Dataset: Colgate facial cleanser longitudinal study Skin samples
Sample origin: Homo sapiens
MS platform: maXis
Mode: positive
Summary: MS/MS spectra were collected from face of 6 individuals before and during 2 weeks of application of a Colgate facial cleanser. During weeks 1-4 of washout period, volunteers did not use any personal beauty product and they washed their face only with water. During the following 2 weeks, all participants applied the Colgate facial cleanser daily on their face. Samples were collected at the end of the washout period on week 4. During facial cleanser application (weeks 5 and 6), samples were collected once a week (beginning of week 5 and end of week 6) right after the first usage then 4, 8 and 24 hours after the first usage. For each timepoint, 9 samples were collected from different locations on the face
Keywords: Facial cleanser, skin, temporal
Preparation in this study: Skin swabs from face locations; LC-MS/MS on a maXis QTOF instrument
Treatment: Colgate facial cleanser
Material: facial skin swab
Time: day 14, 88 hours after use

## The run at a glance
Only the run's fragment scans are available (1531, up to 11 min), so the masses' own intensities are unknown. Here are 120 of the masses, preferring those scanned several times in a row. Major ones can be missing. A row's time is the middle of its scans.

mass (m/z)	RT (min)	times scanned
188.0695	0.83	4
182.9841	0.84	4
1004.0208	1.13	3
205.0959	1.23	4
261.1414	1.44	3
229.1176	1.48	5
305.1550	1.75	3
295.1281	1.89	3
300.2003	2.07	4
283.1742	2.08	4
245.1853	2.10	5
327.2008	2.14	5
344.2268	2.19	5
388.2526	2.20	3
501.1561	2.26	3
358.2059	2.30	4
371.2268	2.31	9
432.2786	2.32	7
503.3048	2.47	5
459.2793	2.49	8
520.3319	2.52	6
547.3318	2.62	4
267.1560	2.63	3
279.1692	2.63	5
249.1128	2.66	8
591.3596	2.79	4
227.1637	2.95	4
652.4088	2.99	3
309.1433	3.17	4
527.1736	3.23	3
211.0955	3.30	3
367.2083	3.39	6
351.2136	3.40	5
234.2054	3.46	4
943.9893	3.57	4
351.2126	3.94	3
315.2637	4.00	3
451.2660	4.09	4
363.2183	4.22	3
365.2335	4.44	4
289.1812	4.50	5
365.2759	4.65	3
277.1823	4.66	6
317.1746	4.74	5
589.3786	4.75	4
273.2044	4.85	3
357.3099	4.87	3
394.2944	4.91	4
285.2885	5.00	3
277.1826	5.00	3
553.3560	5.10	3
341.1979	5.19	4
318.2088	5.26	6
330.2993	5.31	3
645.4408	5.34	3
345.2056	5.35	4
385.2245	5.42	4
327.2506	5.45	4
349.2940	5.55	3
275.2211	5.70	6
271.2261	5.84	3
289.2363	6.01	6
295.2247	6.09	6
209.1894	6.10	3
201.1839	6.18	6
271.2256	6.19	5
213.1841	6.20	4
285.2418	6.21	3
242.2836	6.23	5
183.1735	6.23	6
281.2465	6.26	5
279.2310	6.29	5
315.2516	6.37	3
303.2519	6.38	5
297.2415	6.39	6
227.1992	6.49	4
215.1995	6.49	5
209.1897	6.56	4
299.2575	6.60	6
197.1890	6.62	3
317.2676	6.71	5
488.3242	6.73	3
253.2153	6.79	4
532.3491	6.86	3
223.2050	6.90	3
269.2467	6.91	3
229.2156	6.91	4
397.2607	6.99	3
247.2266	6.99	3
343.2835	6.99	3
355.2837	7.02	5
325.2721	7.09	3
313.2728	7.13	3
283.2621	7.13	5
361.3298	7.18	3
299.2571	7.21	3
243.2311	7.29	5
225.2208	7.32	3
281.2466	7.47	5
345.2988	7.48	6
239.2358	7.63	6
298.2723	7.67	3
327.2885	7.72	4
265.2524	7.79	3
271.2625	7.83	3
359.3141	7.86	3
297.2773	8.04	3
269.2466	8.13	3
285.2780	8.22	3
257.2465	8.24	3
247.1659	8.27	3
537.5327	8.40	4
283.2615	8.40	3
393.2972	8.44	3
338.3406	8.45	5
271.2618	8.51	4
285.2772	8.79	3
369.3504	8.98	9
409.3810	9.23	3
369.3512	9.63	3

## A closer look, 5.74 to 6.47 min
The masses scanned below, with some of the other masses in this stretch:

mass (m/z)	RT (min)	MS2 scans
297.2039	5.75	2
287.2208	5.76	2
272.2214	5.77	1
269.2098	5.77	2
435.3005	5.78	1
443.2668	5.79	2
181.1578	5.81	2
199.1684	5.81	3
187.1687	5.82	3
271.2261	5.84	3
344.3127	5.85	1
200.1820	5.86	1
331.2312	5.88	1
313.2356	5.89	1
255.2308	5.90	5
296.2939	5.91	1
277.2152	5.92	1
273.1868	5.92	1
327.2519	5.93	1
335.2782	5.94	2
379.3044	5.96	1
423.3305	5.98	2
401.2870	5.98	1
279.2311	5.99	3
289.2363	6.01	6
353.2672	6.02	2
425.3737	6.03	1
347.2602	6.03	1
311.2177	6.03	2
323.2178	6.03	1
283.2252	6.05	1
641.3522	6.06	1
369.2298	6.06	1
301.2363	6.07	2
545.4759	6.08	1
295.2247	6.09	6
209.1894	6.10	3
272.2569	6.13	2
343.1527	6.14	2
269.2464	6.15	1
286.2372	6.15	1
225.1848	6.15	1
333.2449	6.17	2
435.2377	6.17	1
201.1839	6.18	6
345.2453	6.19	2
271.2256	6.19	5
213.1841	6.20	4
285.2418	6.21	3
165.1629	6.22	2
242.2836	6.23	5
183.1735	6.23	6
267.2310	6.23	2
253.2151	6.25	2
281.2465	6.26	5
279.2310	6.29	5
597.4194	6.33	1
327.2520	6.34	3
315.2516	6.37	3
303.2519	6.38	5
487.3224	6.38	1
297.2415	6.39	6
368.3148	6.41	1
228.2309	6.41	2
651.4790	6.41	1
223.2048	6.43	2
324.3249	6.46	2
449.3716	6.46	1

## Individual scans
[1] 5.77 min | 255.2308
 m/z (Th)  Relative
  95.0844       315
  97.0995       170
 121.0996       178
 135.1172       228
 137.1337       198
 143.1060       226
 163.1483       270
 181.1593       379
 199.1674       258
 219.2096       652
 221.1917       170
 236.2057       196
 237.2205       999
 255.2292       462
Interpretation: The ion is C16H31O2+. (p = 1.00).
Peak assignments: m/z 95.0844 C7H11+; m/z 97.0995 C7H13+; m/z 121.0996 C9H13+; m/z 135.1172 C10H15+; m/z 143.1060 C8H15O2+; m/z 181.1593 C12H21O+ (loss of C4H10O); m/z 199.1674 C12H23O2+ (loss of C4H8); m/z 219.2096 C16H27+ (loss of 2 H2O); m/z 237.2205 C16H29O+ (loss of H2O); m/z 255.2292 C16H31O2+ (precursor)

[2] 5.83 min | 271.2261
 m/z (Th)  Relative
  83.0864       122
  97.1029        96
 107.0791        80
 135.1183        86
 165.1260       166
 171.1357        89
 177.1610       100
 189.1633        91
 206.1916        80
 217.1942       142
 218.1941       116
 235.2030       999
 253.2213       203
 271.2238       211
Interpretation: The ion is C16H31O3+. (p = 0.92).
Chance of each structure for C16H30O3 [M+H]+: 0.18 3-hydroxy-6-undecyloxan-2-one, CCCCCCCCCCCC1CCC(O)C(=O)O1; 0.82 other
Peak assignments: m/z 83.0864 C6H11+; m/z 171.1357 C10H19O2+; m/z 189.1633 C14H21+; m/z 217.1942 C16H25+ (loss of 3 H2O); m/z 235.2030 C16H27O+ (loss of 2 H2O); m/z 271.2238 C16H31O3+ (precursor)

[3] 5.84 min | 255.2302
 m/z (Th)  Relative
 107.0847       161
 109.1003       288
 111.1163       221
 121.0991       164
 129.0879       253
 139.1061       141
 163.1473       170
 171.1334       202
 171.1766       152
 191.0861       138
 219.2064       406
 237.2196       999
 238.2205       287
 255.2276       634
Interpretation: Neutral losses: H2O to 237.2196. Low-mass fragments fit 111.1163 C8H15+, 109.1003 C8H13+.

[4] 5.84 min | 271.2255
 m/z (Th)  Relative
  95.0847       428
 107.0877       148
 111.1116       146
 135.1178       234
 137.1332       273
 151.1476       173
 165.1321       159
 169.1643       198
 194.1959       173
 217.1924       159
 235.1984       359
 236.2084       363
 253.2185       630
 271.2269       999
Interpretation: Likely formula C16H30O3 ([M+H]+, ion C16H31O3+).

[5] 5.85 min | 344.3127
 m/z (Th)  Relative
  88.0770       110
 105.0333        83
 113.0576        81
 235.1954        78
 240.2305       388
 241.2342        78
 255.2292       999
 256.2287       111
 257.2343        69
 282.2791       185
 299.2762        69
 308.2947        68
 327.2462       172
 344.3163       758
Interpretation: Ion formula probably C20H42NO3+. This scan alone may not settle the call. (p = 0.80).
Peak assignments: m/z 240.2305 C15H30NO+; m/z 255.2292 C16H31O2+ (loss of C4H11NO); m/z 282.2791 C18H36NO+ (loss of C2H6O2); m/z 308.2947 C20H38NO+ (loss of 2 H2O); m/z 344.3163 C20H42NO3+ (precursor)

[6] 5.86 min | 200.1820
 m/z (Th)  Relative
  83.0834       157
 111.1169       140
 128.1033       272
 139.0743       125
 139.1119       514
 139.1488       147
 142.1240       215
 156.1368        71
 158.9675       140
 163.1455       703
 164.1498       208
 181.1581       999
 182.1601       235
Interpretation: Unknown.

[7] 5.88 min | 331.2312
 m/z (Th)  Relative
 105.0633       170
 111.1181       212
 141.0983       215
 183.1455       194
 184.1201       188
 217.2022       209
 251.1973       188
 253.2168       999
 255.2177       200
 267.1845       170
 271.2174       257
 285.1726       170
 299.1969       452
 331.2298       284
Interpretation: Ion formula probably C18H35O3S+. This scan alone may not settle the call. Some main peaks are unassigned, so the spectrum may be mixed.

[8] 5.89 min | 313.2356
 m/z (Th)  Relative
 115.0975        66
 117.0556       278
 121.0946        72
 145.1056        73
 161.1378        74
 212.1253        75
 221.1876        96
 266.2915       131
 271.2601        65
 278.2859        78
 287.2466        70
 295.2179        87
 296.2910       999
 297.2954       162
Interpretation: The ion is C18H33O4+. This scan alone may not settle the call. Some main peaks are unassigned, so the spectrum may be mixed.

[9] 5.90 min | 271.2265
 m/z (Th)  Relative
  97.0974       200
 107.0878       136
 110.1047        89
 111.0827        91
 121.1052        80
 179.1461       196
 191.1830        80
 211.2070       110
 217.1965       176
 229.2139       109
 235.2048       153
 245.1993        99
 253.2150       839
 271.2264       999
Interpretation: Likely formula C16H30O3 ([M+H]+, ion C16H31O3+). (p = 0.81).
Peak assignments: m/z 229.2139 C14H29O2+ (loss of C2H2O); m/z 235.2048 C16H27O+ (loss of 2 H2O); m/z 253.2150 C16H29O2+ (loss of H2O); m/z 271.2264 C16H31O3+ (precursor)

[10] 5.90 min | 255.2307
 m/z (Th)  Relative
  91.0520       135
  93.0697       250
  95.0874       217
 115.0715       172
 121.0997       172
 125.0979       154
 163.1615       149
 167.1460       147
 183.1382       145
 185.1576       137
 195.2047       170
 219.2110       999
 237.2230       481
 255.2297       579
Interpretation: The ion is C16H31O2+.

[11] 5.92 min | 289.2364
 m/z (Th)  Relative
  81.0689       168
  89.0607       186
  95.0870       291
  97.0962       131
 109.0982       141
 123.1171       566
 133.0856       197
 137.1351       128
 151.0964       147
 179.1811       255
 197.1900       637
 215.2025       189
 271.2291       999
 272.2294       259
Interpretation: The ion is C16H33O4+. This scan alone may not settle the call.

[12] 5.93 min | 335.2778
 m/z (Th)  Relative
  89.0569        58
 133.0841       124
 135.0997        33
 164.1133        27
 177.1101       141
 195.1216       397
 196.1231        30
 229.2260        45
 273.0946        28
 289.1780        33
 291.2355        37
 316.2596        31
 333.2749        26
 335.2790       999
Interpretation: Likely formula C18H38O5 ([M+H]+, ion C18H39O5+). (p = 0.92). Likely class: Organooxygen compounds.
Chance of each structure for C18H38O5 [M+H]+: 0.46 2-[2-[2-(2-decoxyethoxy)ethoxy]ethoxy]ethanol, CCCCCCCCCCOCCOCCOCCOCCO; 0.05 2-[2-[2-[2-(3-methylnonoxy)ethoxy]ethoxy]ethoxy]ethanol, CCCCCCC(C)CCOCCOCCOCCOCCO; 0.04 2-[2-[2-[2-(2-methylnonoxy)ethoxy]ethoxy]ethoxy]ethanol, CCCCCCCC(C)COCCOCCOCCOCCO; 0.03 2-[2-[2-[2-(4-methylnonoxy)ethoxy]ethoxy]ethoxy]ethanol, CCCCCC(C)CCCOCCOCCOCCOCCO; 0.42 other
Peak assignments: m/z 135.0997 C6H15O3+; m/z 195.1216 C8H19O5+

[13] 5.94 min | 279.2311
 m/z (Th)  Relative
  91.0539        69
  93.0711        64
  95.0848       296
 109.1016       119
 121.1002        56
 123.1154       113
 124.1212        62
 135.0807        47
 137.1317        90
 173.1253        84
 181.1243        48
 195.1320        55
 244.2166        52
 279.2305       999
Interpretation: The ion is C18H31O2+. (p = 1.00).
Peak assignments: m/z 91.0539 C7H7+; m/z 95.0848 C7H11+; m/z 109.1016 C8H13+; m/z 121.1002 C9H13+; m/z 123.1154 C9H15+; m/z 135.0807 C9H11O+; m/z 137.1317 C10H17+; m/z 279.2305 C18H31O2+ (precursor)

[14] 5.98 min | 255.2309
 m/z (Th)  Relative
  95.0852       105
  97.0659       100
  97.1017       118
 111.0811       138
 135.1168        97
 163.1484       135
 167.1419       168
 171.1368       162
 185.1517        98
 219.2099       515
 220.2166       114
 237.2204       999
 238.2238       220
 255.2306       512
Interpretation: The ion is C16H31O2+. (p = 1.00).
Peak assignments: m/z 95.0852 C7H11+; m/z 97.1017 C7H13+; m/z 111.0811 C7H11O+; m/z 135.1168 C10H15+; m/z 167.1419 C11H19O+ (loss of C5H12O); m/z 171.1368 C10H19O2+ (loss of C6H12); m/z 185.1517 C11H21O2+ (loss of C5H10); m/z 219.2099 C16H27+ (loss of 2 H2O); m/z 237.2204 C16H29O+ (loss of H2O); m/z 255.2306 C16H31O2+ (precursor)

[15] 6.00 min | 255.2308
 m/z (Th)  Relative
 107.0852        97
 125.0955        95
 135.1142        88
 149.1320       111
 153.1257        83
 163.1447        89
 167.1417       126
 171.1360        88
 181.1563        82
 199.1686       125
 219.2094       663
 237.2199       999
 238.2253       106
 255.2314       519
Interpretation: The ion is C16H31O2+. (p = 1.00).
Peak assignments: m/z 107.0852 C8H11+; m/z 125.0955 C8H13O+; m/z 153.1257 C10H17O+; m/z 167.1417 C11H19O+ (loss of C5H12O); m/z 171.1360 C10H19O2+ (loss of C6H12); m/z 181.1563 C12H21O+ (loss of C4H10O); m/z 199.1686 C12H23O2+ (loss of C4H8); m/z 219.2094 C16H27+ (loss of 2 H2O); m/z 237.2199 C16H29O+ (loss of H2O); m/z 255.2314 C16H31O2+ (precursor)

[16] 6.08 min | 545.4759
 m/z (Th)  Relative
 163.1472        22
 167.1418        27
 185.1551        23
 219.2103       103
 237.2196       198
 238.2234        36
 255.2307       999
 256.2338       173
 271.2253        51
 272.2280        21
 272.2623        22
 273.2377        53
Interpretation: The ion is C32H65O6+. (p = 0.99).
Peak assignments: m/z 219.2103 C16H27+; m/z 237.2196 C16H29O+; m/z 255.2307 C16H31O2+; m/z 271.2253 C16H31O3+

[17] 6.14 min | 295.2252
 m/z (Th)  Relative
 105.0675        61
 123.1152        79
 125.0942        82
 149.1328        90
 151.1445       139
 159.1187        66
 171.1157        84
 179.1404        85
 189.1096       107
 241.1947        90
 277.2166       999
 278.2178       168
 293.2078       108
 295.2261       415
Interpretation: The ion is C18H31O3+. (p = 0.99).
Peak assignments: m/z 123.1152 C9H15+; m/z 125.0942 C8H13O+; m/z 149.1328 C11H17+; m/z 241.1947 C18H25+ (loss of 3 H2O); m/z 277.2166 C18H29O2+ (loss of H2O); m/z 295.2261 C18H31O3+ (precursor)

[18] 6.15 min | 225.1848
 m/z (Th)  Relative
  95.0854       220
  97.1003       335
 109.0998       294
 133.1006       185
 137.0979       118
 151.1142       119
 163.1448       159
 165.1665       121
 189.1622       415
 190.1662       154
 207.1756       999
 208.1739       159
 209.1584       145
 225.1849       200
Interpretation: Ion formula probably C14H25O2+. This scan alone may not settle the call.

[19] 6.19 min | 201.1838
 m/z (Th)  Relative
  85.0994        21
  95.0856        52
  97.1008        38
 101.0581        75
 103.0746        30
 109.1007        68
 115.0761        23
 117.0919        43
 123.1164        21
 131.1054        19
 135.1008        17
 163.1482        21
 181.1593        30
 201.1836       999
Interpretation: The ion is C12H25O2+. (p = 1.00).
Peak assignments: m/z 85.0994 C6H13+; m/z 95.0856 C7H11+; m/z 97.1008 C7H13+; m/z 101.0581 C5H9O2+; m/z 103.0746 C5H11O2+ (loss of C7H14); m/z 109.1007 C8H13+; m/z 115.0761 C6H11O2+ (loss of C6H14); m/z 123.1164 C9H15+; m/z 131.1054 C7H15O2+ (loss of C5H10); m/z 201.1836 C12H25O2+ (precursor)

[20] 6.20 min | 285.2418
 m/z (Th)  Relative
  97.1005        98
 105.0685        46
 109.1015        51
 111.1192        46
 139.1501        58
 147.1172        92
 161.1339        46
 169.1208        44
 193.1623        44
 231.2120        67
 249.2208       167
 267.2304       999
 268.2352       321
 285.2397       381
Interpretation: The ion is C17H33O3+. (p = 0.99).
Peak assignments: m/z 97.1005 C7H13+; m/z 105.0685 C8H9+; m/z 109.1015 C8H13+; m/z 147.1172 C11H15+; m/z 169.1208 C10H17O2+; m/z 249.2208 C17H29O+ (loss of 2 H2O); m/z 267.2304 C17H31O2+ (loss of H2O); m/z 285.2397 C17H33O3+ (precursor)

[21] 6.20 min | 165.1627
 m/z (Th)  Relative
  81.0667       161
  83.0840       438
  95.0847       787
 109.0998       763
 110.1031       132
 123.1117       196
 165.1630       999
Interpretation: The ion is C12H21+. (p = 1.00).
Peak assignments: m/z 83.0840 C6H11+ (loss of C6H10); m/z 95.0847 C7H11+ (loss of C5H10); m/z 109.0998 C8H13+ (loss of C4H8); m/z 165.1630 C12H21+ (precursor)

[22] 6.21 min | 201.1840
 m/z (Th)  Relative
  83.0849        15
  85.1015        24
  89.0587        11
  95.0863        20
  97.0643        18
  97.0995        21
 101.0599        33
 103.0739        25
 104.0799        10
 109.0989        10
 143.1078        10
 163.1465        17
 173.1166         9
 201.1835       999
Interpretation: The ion is C12H25O2+. (p = 1.00). Likely class: Fatty Acyls.
Peak assignments: m/z 83.0849 C6H11+; m/z 85.1015 C6H13+; m/z 95.0863 C7H11+; m/z 97.0643 C6H9O+; m/z 97.0995 C7H13+; m/z 101.0599 C5H9O2+; m/z 103.0739 C5H11O2+ (loss of C7H14); m/z 201.1835 C12H25O2+ (precursor)

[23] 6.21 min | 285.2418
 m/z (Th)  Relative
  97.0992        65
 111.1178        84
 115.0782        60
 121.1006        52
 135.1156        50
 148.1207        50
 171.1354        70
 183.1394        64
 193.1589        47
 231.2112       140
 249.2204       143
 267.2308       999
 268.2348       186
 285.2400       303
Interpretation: The ion is C17H33O3+. (p = 0.99).
Peak assignments: m/z 121.1006 C9H13+; m/z 135.1156 C10H15+; m/z 231.2112 C17H27+ (loss of 3 H2O); m/z 249.2204 C17H29O+ (loss of 2 H2O); m/z 267.2308 C17H31O2+ (loss of H2O); m/z 285.2400 C17H33O3+ (precursor)

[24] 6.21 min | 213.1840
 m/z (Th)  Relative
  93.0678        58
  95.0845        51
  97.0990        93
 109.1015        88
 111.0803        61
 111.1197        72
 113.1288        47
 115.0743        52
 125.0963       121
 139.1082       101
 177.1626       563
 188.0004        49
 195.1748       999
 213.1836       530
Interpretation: The ion is C13H25O2+. (p = 0.92).
Peak assignments: m/z 95.0845 C7H11+; m/z 109.1015 C8H13+; m/z 111.0803 C7H11O+; m/z 115.0743 C6H11O2+ (loss of C7H14); m/z 125.0963 C8H13O+ (loss of C5H12O); m/z 177.1626 C13H21+ (loss of 2 H2O); m/z 195.1748 C13H23O+ (loss of H2O); m/z 213.1836 C13H25O2+ (precursor)

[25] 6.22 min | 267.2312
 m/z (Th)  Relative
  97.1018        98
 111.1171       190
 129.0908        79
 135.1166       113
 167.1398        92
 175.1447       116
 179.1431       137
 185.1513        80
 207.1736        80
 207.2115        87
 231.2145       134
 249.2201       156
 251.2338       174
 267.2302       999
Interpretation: The ion is C17H31O2+.

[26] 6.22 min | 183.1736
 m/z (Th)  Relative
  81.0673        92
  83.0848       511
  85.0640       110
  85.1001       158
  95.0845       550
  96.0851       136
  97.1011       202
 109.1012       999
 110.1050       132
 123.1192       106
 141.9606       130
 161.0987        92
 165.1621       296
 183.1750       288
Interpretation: The ion is C12H23O+. (p = 1.00).
Peak assignments: m/z 83.0848 C6H11+; m/z 85.0640 C5H9O+ (loss of C7H14); m/z 85.1001 C6H13+ (loss of C6H10O); m/z 95.0845 C7H11+ (loss of C5H12O); m/z 97.1011 C7H13+ (loss of C5H10O); m/z 109.1012 C8H13+ (loss of C4H10O); m/z 165.1621 C12H21+ (loss of H2O); m/z 183.1750 C12H23O+ (precursor)

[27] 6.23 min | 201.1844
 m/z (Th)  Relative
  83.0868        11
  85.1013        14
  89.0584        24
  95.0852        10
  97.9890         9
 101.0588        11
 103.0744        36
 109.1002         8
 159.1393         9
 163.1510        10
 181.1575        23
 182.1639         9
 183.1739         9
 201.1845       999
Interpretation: The ion is C12H25O2+. (p = 1.00). Likely class: Fatty Acyls.
Peak assignments: m/z 85.1013 C6H13+; m/z 95.0852 C7H11+; m/z 101.0588 C5H9O2+; m/z 103.0744 C5H11O2+ (loss of C7H14); m/z 109.1002 C8H13+; m/z 183.1739 C12H23O+ (loss of H2O); m/z 201.1845 C12H25O2+ (precursor)

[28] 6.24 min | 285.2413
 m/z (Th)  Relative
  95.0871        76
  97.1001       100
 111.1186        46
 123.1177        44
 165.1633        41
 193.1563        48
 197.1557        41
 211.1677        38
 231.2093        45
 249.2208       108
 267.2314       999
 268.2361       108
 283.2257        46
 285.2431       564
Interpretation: The ion is C17H33O3+. (p = 0.99).
Peak assignments: m/z 97.1001 C7H13+; m/z 165.1633 C12H21+; m/z 231.2093 C17H27+ (loss of 3 H2O); m/z 249.2208 C17H29O+ (loss of 2 H2O); m/z 267.2314 C17H31O2+ (loss of H2O); m/z 285.2431 C17H33O3+ (precursor)

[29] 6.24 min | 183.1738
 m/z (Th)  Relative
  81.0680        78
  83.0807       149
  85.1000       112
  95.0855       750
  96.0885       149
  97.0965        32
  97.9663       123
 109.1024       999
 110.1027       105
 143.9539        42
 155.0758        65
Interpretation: The ion is C12H23O+. This scan alone may not settle the call.

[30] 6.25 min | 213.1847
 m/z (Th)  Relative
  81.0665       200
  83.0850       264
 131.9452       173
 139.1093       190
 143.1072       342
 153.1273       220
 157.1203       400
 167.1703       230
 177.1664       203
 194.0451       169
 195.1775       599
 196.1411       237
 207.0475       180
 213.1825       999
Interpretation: Likely formula C13H24O2 ([M+H]+, ion C13H25O2+).

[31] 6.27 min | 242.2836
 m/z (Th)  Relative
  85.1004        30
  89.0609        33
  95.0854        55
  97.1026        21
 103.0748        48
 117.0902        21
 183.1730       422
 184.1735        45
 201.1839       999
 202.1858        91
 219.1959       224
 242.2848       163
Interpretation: Ion formula probably C16H36N+. This scan alone may not settle the call. Some main peaks are unassigned, so the spectrum may be mixed.

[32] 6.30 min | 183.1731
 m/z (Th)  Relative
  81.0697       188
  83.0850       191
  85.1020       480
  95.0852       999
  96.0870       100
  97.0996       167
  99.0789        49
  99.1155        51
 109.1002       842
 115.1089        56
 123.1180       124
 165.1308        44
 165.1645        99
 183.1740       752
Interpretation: The ion is C12H23O+. (p = 1.00).
Peak assignments: m/z 81.0697 C6H9+; m/z 83.0850 C6H11+; m/z 85.1020 C6H13+ (loss of C6H10O); m/z 95.0852 C7H11+ (loss of C5H12O); m/z 97.0996 C7H13+ (loss of C5H10O); m/z 99.0789 C6H11O+ (loss of C6H12); m/z 99.1155 C7H15+ (loss of C5H8O); m/z 109.1002 C8H13+ (loss of C4H10O); m/z 183.1740 C12H23O+ (precursor)

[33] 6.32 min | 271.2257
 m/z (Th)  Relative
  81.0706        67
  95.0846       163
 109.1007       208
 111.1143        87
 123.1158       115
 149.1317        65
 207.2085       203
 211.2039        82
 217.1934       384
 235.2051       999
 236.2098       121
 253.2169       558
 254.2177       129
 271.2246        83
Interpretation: The ion is C16H31O3+. (p = 1.00).
Peak assignments: m/z 81.0706 C6H9+; m/z 95.0846 C7H11+; m/z 109.1007 C8H13+; m/z 123.1158 C9H15+; m/z 149.1317 C11H17+; m/z 207.2085 C15H27+ (loss of CH2O2 + H2O); m/z 211.2039 C14H27O+ (loss of C2H4O2); m/z 217.1934 C16H25+ (loss of 3 H2O); m/z 235.2051 C16H27O+ (loss of 2 H2O); m/z 253.2169 C16H29O2+ (loss of H2O); m/z 271.2246 C16H31O3+ (precursor)

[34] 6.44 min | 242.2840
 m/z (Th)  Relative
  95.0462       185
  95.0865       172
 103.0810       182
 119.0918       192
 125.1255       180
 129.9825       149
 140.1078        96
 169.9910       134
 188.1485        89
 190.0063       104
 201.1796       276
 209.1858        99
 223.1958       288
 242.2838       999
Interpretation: Ion formula probably C16H36N+. Some main peaks are unassigned, so the spectrum may be mixed.

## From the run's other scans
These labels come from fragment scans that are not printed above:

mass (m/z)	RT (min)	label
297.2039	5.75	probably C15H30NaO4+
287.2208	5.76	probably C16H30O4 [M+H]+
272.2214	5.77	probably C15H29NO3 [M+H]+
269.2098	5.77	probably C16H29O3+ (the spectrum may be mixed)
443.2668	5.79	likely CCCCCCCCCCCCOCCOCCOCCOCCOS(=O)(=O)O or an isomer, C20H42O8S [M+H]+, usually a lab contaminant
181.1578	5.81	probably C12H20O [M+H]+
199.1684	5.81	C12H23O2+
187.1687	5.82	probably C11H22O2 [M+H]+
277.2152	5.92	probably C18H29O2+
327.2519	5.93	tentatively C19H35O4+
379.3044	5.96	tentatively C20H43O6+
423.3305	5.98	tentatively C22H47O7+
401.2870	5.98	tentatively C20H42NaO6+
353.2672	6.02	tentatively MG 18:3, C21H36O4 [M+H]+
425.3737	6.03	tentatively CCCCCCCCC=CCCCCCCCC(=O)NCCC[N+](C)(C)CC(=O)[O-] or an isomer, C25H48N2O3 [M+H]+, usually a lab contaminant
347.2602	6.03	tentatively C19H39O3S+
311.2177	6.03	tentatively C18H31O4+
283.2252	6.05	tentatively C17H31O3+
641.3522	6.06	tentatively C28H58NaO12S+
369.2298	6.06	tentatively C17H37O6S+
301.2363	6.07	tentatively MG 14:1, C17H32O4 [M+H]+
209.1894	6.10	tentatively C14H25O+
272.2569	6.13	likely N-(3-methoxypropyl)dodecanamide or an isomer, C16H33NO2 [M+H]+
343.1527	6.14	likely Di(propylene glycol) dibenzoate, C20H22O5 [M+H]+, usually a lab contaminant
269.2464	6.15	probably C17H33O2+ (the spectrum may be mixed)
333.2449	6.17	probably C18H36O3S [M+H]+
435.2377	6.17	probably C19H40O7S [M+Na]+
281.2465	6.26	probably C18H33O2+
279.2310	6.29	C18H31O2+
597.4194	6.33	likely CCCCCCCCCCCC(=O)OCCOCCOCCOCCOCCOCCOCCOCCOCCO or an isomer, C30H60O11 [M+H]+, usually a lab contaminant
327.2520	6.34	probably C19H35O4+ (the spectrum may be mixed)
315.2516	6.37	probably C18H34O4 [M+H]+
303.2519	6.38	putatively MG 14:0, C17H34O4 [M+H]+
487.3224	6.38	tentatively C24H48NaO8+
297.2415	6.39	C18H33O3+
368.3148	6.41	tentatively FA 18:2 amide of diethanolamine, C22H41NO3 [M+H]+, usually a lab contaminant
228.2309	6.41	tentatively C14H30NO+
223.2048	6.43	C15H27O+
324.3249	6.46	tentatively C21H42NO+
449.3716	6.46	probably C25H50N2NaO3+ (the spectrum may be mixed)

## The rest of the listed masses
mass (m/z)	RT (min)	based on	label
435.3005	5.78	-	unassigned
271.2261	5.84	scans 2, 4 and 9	probably C16H30O3 [M+H]+
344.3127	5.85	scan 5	tentatively C20H42NO3+
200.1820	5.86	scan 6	unassigned
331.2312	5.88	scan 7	tentatively C18H35O3S+ (the spectrum may be mixed)
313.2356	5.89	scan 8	probably C18H33O4+ (the spectrum may be mixed)
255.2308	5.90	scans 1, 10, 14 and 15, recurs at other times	C16H31O2+ (perhaps background, or a peak's tail)
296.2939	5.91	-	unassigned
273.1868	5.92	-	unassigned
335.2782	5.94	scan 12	probably C18H38O5 [M+H]+
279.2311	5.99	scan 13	C18H31O2+
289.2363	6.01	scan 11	probably C16H33O4+
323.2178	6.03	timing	probably [M+Na]+ of the molecule that gives 301.2363 (tentatively MG 14:1)
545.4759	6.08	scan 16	C32H65O6+
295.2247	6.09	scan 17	C18H31O3+
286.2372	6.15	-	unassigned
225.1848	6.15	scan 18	tentatively C14H25O2+
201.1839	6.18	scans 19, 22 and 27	C12H25O2+
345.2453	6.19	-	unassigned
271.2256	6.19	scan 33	C16H31O3+
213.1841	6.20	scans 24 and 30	probably C13H24O2 [M+H]+
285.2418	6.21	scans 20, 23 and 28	C17H33O3+
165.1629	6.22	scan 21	C12H21+
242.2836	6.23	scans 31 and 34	tentatively C16H36N+ (the spectrum may be mixed)
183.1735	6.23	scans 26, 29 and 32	C12H23O+
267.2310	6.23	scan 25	probably C17H31O2+
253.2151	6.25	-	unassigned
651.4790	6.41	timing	probably [2M+Na]+ of the molecule that gives 315.2516 (C18H34O4)

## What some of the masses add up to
- At 6.07 min, 2 masses probably come from one molecule, tentatively MG 14:1 (C17H32O4): 301.2363 [M+H]+ and 323.2178 [M+Na]+.
- At 6.37 min, 2 masses probably come from one molecule, C18H34O4: 315.2516 [M+H]+ and 651.4790 [2M+Na]+.